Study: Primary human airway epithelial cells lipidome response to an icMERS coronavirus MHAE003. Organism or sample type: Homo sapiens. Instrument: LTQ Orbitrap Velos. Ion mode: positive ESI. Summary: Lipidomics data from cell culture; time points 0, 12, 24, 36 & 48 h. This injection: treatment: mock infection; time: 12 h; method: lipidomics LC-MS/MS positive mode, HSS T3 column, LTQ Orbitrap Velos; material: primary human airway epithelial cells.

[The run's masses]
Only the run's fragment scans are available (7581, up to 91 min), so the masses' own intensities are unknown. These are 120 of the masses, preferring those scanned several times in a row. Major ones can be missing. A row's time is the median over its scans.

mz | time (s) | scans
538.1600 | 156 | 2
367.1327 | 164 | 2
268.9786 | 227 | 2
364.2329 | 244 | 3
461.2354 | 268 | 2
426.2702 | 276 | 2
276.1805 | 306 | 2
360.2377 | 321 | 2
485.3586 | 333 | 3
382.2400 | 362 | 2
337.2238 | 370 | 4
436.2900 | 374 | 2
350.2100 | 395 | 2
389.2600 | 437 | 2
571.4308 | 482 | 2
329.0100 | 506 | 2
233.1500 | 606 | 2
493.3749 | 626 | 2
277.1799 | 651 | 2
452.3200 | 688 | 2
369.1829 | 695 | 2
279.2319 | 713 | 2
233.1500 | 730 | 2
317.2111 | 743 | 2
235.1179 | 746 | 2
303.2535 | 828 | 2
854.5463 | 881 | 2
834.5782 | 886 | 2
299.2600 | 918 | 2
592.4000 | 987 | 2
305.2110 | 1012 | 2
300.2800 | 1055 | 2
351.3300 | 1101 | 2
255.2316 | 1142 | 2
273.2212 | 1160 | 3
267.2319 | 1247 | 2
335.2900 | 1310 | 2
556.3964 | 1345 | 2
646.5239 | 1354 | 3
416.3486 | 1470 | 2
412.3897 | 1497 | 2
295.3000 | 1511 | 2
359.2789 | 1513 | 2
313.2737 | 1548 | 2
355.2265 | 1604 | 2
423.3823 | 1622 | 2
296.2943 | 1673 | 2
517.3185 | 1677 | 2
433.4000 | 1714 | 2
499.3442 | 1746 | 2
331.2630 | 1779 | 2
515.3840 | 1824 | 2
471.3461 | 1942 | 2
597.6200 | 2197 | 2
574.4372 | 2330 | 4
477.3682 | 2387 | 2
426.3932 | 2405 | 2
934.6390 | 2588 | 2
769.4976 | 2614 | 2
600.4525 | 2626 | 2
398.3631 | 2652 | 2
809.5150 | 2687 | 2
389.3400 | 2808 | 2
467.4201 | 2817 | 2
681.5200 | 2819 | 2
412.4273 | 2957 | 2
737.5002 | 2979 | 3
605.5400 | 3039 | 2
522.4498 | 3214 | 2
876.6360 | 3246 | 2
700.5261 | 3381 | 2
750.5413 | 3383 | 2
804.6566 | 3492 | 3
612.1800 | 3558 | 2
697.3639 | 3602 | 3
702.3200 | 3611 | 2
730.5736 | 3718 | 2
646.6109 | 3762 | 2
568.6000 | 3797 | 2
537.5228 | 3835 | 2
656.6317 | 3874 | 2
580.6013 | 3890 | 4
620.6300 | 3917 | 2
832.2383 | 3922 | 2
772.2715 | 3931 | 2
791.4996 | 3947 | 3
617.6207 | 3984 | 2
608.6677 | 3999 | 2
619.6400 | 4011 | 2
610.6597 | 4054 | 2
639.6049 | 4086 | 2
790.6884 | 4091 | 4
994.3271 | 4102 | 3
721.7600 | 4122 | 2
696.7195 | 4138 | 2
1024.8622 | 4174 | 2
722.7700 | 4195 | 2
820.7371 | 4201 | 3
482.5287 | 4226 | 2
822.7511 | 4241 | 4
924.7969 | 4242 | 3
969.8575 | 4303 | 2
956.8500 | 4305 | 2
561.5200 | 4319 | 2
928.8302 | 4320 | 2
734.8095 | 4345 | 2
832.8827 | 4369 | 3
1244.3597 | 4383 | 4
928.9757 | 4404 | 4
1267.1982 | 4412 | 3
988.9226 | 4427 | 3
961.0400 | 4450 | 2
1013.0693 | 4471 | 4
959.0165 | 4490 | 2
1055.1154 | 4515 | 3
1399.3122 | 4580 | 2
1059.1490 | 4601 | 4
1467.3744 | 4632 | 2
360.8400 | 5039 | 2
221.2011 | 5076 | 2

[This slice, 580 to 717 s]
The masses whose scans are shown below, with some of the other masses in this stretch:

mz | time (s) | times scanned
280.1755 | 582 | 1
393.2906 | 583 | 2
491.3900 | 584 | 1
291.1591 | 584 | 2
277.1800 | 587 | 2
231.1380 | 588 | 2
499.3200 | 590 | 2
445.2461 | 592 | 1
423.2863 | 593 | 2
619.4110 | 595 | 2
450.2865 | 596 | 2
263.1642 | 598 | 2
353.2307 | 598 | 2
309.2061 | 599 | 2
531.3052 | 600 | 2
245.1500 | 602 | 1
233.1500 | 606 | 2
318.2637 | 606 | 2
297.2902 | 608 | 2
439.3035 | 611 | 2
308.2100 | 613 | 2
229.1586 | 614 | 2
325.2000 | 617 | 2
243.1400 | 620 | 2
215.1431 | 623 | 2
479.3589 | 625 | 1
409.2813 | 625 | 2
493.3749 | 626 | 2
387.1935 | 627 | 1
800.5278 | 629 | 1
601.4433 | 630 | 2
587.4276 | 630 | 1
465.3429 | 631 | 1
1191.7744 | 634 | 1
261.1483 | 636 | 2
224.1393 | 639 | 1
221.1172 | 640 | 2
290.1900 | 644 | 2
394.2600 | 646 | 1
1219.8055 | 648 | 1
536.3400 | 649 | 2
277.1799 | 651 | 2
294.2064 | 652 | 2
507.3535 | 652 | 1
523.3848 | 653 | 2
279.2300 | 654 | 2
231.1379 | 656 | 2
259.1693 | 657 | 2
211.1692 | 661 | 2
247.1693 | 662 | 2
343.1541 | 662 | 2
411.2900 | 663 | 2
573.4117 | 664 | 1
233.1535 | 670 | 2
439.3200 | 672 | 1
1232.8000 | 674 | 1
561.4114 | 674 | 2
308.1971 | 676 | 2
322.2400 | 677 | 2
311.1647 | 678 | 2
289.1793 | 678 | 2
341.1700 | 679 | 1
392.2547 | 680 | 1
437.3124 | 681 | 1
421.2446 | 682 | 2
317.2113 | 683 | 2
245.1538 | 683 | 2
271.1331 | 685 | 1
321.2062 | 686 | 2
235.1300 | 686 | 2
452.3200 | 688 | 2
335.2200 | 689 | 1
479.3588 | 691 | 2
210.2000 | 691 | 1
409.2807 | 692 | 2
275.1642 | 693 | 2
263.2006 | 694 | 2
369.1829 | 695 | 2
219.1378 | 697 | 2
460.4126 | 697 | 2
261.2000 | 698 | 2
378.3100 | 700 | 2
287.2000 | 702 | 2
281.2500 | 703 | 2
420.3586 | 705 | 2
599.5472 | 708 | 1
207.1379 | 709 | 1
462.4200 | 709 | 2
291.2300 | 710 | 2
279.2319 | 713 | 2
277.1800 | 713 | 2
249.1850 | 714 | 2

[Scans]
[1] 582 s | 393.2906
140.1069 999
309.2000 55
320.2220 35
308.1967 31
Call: Ranked ion formulas (unconfirmed): C26H37N2O+ 0.10.

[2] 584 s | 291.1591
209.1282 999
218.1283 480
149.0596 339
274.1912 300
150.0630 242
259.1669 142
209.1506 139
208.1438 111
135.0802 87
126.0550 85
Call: Ion formula probably C17H23O4+.

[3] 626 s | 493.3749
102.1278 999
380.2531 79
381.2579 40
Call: Ranked ion formulas (unconfirmed): C27H49N4O4+ 0.09. Low-mass fragments fit 102.1278 C6H16N+.

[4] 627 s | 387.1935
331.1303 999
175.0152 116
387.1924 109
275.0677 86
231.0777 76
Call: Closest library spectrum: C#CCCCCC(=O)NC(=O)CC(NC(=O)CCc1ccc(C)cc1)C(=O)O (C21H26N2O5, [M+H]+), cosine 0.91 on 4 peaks; too weak to name it. Ranked ion formulas (unconfirmed): C19H32O6P+ 0.16. Losses from the precursor: C4H8 to 331.1303.

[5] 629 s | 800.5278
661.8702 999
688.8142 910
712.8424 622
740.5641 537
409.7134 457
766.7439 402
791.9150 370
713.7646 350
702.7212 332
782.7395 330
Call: Ion formula probably C42H70N7O8+. Another ion of the same compound would help confirm this. Some main peaks are unassigned, so the spectrum may be mixed.

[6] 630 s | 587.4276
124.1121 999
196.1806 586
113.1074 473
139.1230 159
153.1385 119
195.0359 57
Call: Low-mass fragments fit 153.1385 C9H17N2+, 139.1230 C8H15N2+, 124.1121 C8H14N+, 113.1074 C6H13N2+.

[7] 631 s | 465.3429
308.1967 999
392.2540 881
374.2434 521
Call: Ranked ion formulas (unconfirmed): C25H45N4O4+ 0.32.

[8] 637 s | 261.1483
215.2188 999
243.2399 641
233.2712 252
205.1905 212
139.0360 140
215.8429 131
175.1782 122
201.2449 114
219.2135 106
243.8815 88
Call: Composition C16H21O3+; not identified further. This scan alone may not settle the call. Some main peaks are unassigned, so the spectrum may be mixed.

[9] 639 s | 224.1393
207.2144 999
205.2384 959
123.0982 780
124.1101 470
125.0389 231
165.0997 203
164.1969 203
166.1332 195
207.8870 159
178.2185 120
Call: Composition C11H18N3O2+; not identified further. This scan alone may not settle the call. Some main peaks are unassigned, so the spectrum may be mixed.

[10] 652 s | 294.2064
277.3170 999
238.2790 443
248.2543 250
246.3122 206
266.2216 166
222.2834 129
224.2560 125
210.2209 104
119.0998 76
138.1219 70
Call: Ion formula probably C17H28NO3+. Some main peaks are unassigned, so the spectrum may be mixed.

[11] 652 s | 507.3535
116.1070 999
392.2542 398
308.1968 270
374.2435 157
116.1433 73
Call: Ranked ion formulas (unconfirmed): C27H47N4O5+ 0.14. Low-mass fragments fit 116.1433 C7H18N+.

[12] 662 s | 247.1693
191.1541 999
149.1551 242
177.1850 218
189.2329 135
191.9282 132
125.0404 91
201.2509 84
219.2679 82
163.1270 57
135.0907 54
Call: Composition C16H23O2+; not identified further. This scan alone may not settle the call. Some main peaks are unassigned, so the spectrum may be mixed.

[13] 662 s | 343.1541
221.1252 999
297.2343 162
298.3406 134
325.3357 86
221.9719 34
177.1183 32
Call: Composition C20H23O5+; not identified further. This scan alone may not settle the call. Some main peaks are unassigned, so the spectrum may be mixed.

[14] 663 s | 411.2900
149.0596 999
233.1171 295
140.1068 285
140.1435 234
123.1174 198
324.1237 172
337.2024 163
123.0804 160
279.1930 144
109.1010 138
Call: Low-mass fragments fit 140.1435 C9H18N+, 123.1174 C9H15+, 109.1010 C8H13+.

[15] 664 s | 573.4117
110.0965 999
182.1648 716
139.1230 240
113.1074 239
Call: Low-mass fragments fit 139.1230 C8H15N2+, 113.1074 C6H13N2+, 110.0965 C7H12N+.

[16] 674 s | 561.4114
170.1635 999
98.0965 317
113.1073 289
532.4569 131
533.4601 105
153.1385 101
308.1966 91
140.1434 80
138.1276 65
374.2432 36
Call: Low-mass fragments fit 153.1385 C9H17N2+, 140.1434 C9H18N+, 138.1276 C9H16N+, 113.1073 C6H13N2+, 98.0965 C6H12N+.

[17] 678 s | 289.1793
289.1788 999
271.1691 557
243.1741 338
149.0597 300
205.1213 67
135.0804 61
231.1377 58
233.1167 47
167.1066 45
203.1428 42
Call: Composition C18H25O3+; not identified further. This scan alone may not settle the call. (p = 0.97).
Fragment ions: 289.1788 C18H25O3+ (precursor); 271.1691 C18H23O2+; 243.1741 C17H23O+; 233.1167 C14H17O3+; 231.1377 C15H19O2+; 205.1213 C13H17O2+; 203.1428 C14H19O+; 167.1066 C10H15O2+; 149.0597 C9H9O2+; 135.0804 C9H11O+

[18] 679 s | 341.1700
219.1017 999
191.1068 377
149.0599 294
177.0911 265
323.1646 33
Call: Ranked ion formulas (unconfirmed): C14H30O7P+ 0.11.

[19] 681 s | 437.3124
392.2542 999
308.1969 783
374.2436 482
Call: Ion formula probably C23H41N4O4+. (p = 0.54).
Fragment ions: 392.2542 C21H34N3O4+; 374.2436 C21H32N3O3+; 308.1969 C16H26N3O3+

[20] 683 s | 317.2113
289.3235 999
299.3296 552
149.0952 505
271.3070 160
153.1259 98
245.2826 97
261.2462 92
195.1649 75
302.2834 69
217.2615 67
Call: Composition C20H29O3+; not identified further. This scan alone may not settle the call. Some main peaks are unassigned, so the spectrum may be mixed.

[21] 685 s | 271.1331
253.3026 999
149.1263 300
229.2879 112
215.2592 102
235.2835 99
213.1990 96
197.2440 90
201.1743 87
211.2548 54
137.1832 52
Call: Composition C17H19O3+; not identified further. This scan alone may not settle the call. Some main peaks are unassigned, so the spectrum may be mixed.

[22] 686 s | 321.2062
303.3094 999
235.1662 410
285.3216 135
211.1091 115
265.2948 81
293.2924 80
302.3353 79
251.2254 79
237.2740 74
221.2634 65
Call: Ion formula probably C19H29O4+. This scan alone may not settle the call. Some main peaks are unassigned, so the spectrum may be mixed.

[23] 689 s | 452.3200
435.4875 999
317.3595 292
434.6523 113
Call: Composition C22H46NO8+; not identified further. This scan alone may not settle the call. Some main peaks are unassigned, so the spectrum may be mixed.

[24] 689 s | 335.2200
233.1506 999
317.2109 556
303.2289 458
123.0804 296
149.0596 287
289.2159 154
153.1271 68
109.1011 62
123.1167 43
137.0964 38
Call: Ion C20H31O4+, likely [M+H]+ of C20H30O4; structure open.

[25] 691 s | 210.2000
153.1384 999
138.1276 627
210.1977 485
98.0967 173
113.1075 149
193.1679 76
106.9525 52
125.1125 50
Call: No confident match or formula.

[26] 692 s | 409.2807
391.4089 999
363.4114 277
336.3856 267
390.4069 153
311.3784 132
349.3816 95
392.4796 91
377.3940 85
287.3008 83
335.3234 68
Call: Ion formula probably C21H37N4O4+. Another ion of the same compound would help confirm this. Some main peaks are unassigned, so the spectrum may be mixed.

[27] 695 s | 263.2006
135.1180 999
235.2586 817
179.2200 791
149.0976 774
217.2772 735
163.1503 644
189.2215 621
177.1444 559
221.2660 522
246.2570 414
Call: Ion formula probably C17H27O2+. Some main peaks are unassigned, so the spectrum may be mixed.

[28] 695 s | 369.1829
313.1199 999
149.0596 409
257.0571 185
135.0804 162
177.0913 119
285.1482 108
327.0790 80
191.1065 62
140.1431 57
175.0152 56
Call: Ion formula probably C21H25N2O4+. This scan alone may not settle the call. (p = 0.58).
Fragment ions: 313.1199 C17H17N2O4+; 285.1482 C18H21O3+; 257.0571 C13H9N2O4+; 191.1065 C12H15O2+; 177.0913 C11H13O2+; 149.0596 C9H9O2+; 140.1431 C9H18N+; 135.0804 C9H11O+

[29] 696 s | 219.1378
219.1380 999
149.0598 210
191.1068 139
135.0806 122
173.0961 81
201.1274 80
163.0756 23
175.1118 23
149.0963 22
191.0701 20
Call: Composition C14H19O2+; not identified further. (p = 1.00).
Fragment ions: 219.1380 C14H19O2+ (precursor); 201.1274 C14H17O+; 191.1068 C12H15O2+; 175.1118 C12H15O+; 173.0961 C12H13O+; 163.0756 C10H11O2+; 149.0963 C10H13O+; 149.0598 C9H9O2+; 135.0806 C9H11O+

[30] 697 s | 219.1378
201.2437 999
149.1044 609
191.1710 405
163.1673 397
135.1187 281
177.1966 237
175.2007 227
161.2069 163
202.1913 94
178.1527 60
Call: Composition C14H19O2+; not identified further. This scan alone may not settle the call. Some main peaks are unassigned, so the spectrum may be mixed.

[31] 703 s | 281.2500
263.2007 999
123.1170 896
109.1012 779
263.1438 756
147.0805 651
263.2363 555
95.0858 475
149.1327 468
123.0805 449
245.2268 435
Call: No annotation.

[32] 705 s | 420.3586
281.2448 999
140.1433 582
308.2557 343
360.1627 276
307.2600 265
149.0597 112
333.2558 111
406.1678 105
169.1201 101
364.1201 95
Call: Low-mass fragments fit 140.1433 C9H18N+.

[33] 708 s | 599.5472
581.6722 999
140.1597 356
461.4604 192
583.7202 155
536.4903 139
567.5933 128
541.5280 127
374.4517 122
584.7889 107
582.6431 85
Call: Ion formula probably C35H67N8+. This scan alone may not settle the call.

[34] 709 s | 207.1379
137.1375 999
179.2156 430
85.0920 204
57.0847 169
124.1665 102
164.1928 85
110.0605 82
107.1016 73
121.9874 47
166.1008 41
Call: Ion formula probably C13H19O2+. This scan alone may not settle the call. Some main peaks are unassigned, so the spectrum may be mixed.

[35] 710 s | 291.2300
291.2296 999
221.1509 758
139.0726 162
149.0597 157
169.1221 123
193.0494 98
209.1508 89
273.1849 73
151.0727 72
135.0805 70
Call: No annotation.

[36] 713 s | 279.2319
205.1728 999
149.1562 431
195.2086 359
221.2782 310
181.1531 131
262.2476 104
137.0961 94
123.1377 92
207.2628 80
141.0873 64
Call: Composition C18H31O2+; not identified further. This scan alone may not settle the call. Some main peaks are unassigned, so the spectrum may be mixed.

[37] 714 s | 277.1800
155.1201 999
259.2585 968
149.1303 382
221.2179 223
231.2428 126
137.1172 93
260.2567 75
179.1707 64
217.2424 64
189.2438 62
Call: Composition C17H25O3+; not identified further. This scan alone may not settle the call. Some main peaks are unassigned, so the spectrum may be mixed.

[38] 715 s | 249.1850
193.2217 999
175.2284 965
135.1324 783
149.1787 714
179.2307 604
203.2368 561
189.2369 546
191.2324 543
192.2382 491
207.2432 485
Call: Composition C16H25O2+; not identified further. This scan alone may not settle the call. Some main peaks are unassigned, so the spectrum may be mixed.

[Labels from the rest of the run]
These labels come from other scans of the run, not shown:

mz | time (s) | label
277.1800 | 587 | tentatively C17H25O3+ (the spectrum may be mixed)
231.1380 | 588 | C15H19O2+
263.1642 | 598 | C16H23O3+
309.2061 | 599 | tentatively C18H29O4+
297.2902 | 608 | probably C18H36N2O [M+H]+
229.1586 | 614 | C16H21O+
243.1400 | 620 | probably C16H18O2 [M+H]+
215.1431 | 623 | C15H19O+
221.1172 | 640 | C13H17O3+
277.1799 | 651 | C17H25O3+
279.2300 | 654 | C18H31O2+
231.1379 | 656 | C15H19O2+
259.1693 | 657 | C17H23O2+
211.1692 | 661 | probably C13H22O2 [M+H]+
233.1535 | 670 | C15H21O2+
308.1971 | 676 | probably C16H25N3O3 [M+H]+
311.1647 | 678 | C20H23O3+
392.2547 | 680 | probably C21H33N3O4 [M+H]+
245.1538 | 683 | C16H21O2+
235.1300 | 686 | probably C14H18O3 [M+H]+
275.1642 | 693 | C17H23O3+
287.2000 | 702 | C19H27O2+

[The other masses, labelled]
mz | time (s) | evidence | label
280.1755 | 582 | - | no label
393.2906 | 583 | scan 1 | no label
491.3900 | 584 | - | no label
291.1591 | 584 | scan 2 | tentatively C17H23O4+
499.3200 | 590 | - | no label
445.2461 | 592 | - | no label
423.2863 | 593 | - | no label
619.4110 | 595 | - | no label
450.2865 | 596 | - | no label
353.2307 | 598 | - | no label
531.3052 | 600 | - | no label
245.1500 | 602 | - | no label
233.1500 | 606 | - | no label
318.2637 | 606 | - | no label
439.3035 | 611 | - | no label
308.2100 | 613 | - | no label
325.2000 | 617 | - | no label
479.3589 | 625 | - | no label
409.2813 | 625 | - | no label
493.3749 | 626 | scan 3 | no label
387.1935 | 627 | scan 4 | no label
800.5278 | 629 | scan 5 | tentatively C42H70N7O8+ (the spectrum may be mixed)
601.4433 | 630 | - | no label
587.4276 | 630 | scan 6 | no label
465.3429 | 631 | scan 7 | no label
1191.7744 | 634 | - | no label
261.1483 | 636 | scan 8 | probably C16H21O3+ (the spectrum may be mixed)
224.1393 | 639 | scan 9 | probably C11H18N3O2+ (the spectrum may be mixed)
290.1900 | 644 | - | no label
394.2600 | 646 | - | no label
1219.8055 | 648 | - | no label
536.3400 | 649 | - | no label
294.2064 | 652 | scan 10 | tentatively C17H28NO3+ (the spectrum may be mixed)
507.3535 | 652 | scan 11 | no label
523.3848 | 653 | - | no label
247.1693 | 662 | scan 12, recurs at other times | probably C16H23O2+ (the spectrum may be mixed) (perhaps background, or a peak's tail)
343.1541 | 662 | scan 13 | probably C20H23O5+ (the spectrum may be mixed)
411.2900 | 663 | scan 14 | no label
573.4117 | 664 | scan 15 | no label
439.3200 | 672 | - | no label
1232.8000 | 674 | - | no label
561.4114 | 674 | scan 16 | no label
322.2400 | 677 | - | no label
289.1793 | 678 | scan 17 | probably C18H25O3+
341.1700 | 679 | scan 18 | no label
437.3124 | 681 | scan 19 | tentatively C23H41N4O4+
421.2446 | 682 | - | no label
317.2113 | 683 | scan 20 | probably C20H29O3+ (the spectrum may be mixed)
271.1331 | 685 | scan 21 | probably C17H19O3+ (the spectrum may be mixed)
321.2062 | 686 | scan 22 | tentatively C19H29O4+ (the spectrum may be mixed)
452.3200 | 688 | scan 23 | probably C22H46NO8+ (the spectrum may be mixed)
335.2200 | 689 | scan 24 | probably C20H30O4 [M+H]+
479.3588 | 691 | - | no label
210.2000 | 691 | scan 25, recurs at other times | no label (perhaps background, or a peak's tail)
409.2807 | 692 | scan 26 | tentatively C21H37N4O4+ (the spectrum may be mixed)
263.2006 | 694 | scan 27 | tentatively C17H27O2+ (the spectrum may be mixed)
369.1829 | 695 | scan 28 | tentatively C21H25N2O4+
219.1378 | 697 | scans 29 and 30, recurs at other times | C14H19O2+ (perhaps background, or a peak's tail)
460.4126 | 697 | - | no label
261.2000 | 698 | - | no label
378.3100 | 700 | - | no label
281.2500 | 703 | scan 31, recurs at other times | no label (perhaps background, or a peak's tail)
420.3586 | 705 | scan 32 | no label
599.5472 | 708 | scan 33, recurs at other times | tentatively C35H67N8+ (perhaps background, or a peak's tail)
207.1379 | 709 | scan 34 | tentatively C13H19O2+ (the spectrum may be mixed)
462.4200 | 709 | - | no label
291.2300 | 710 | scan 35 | no label
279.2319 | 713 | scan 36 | probably C18H31O2+ (the spectrum may be mixed)
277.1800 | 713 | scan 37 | probably C17H25O3+ (the spectrum may be mixed)
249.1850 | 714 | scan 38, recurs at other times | probably C16H25O2+ (the spectrum may be mixed) (perhaps background, or a peak's tail)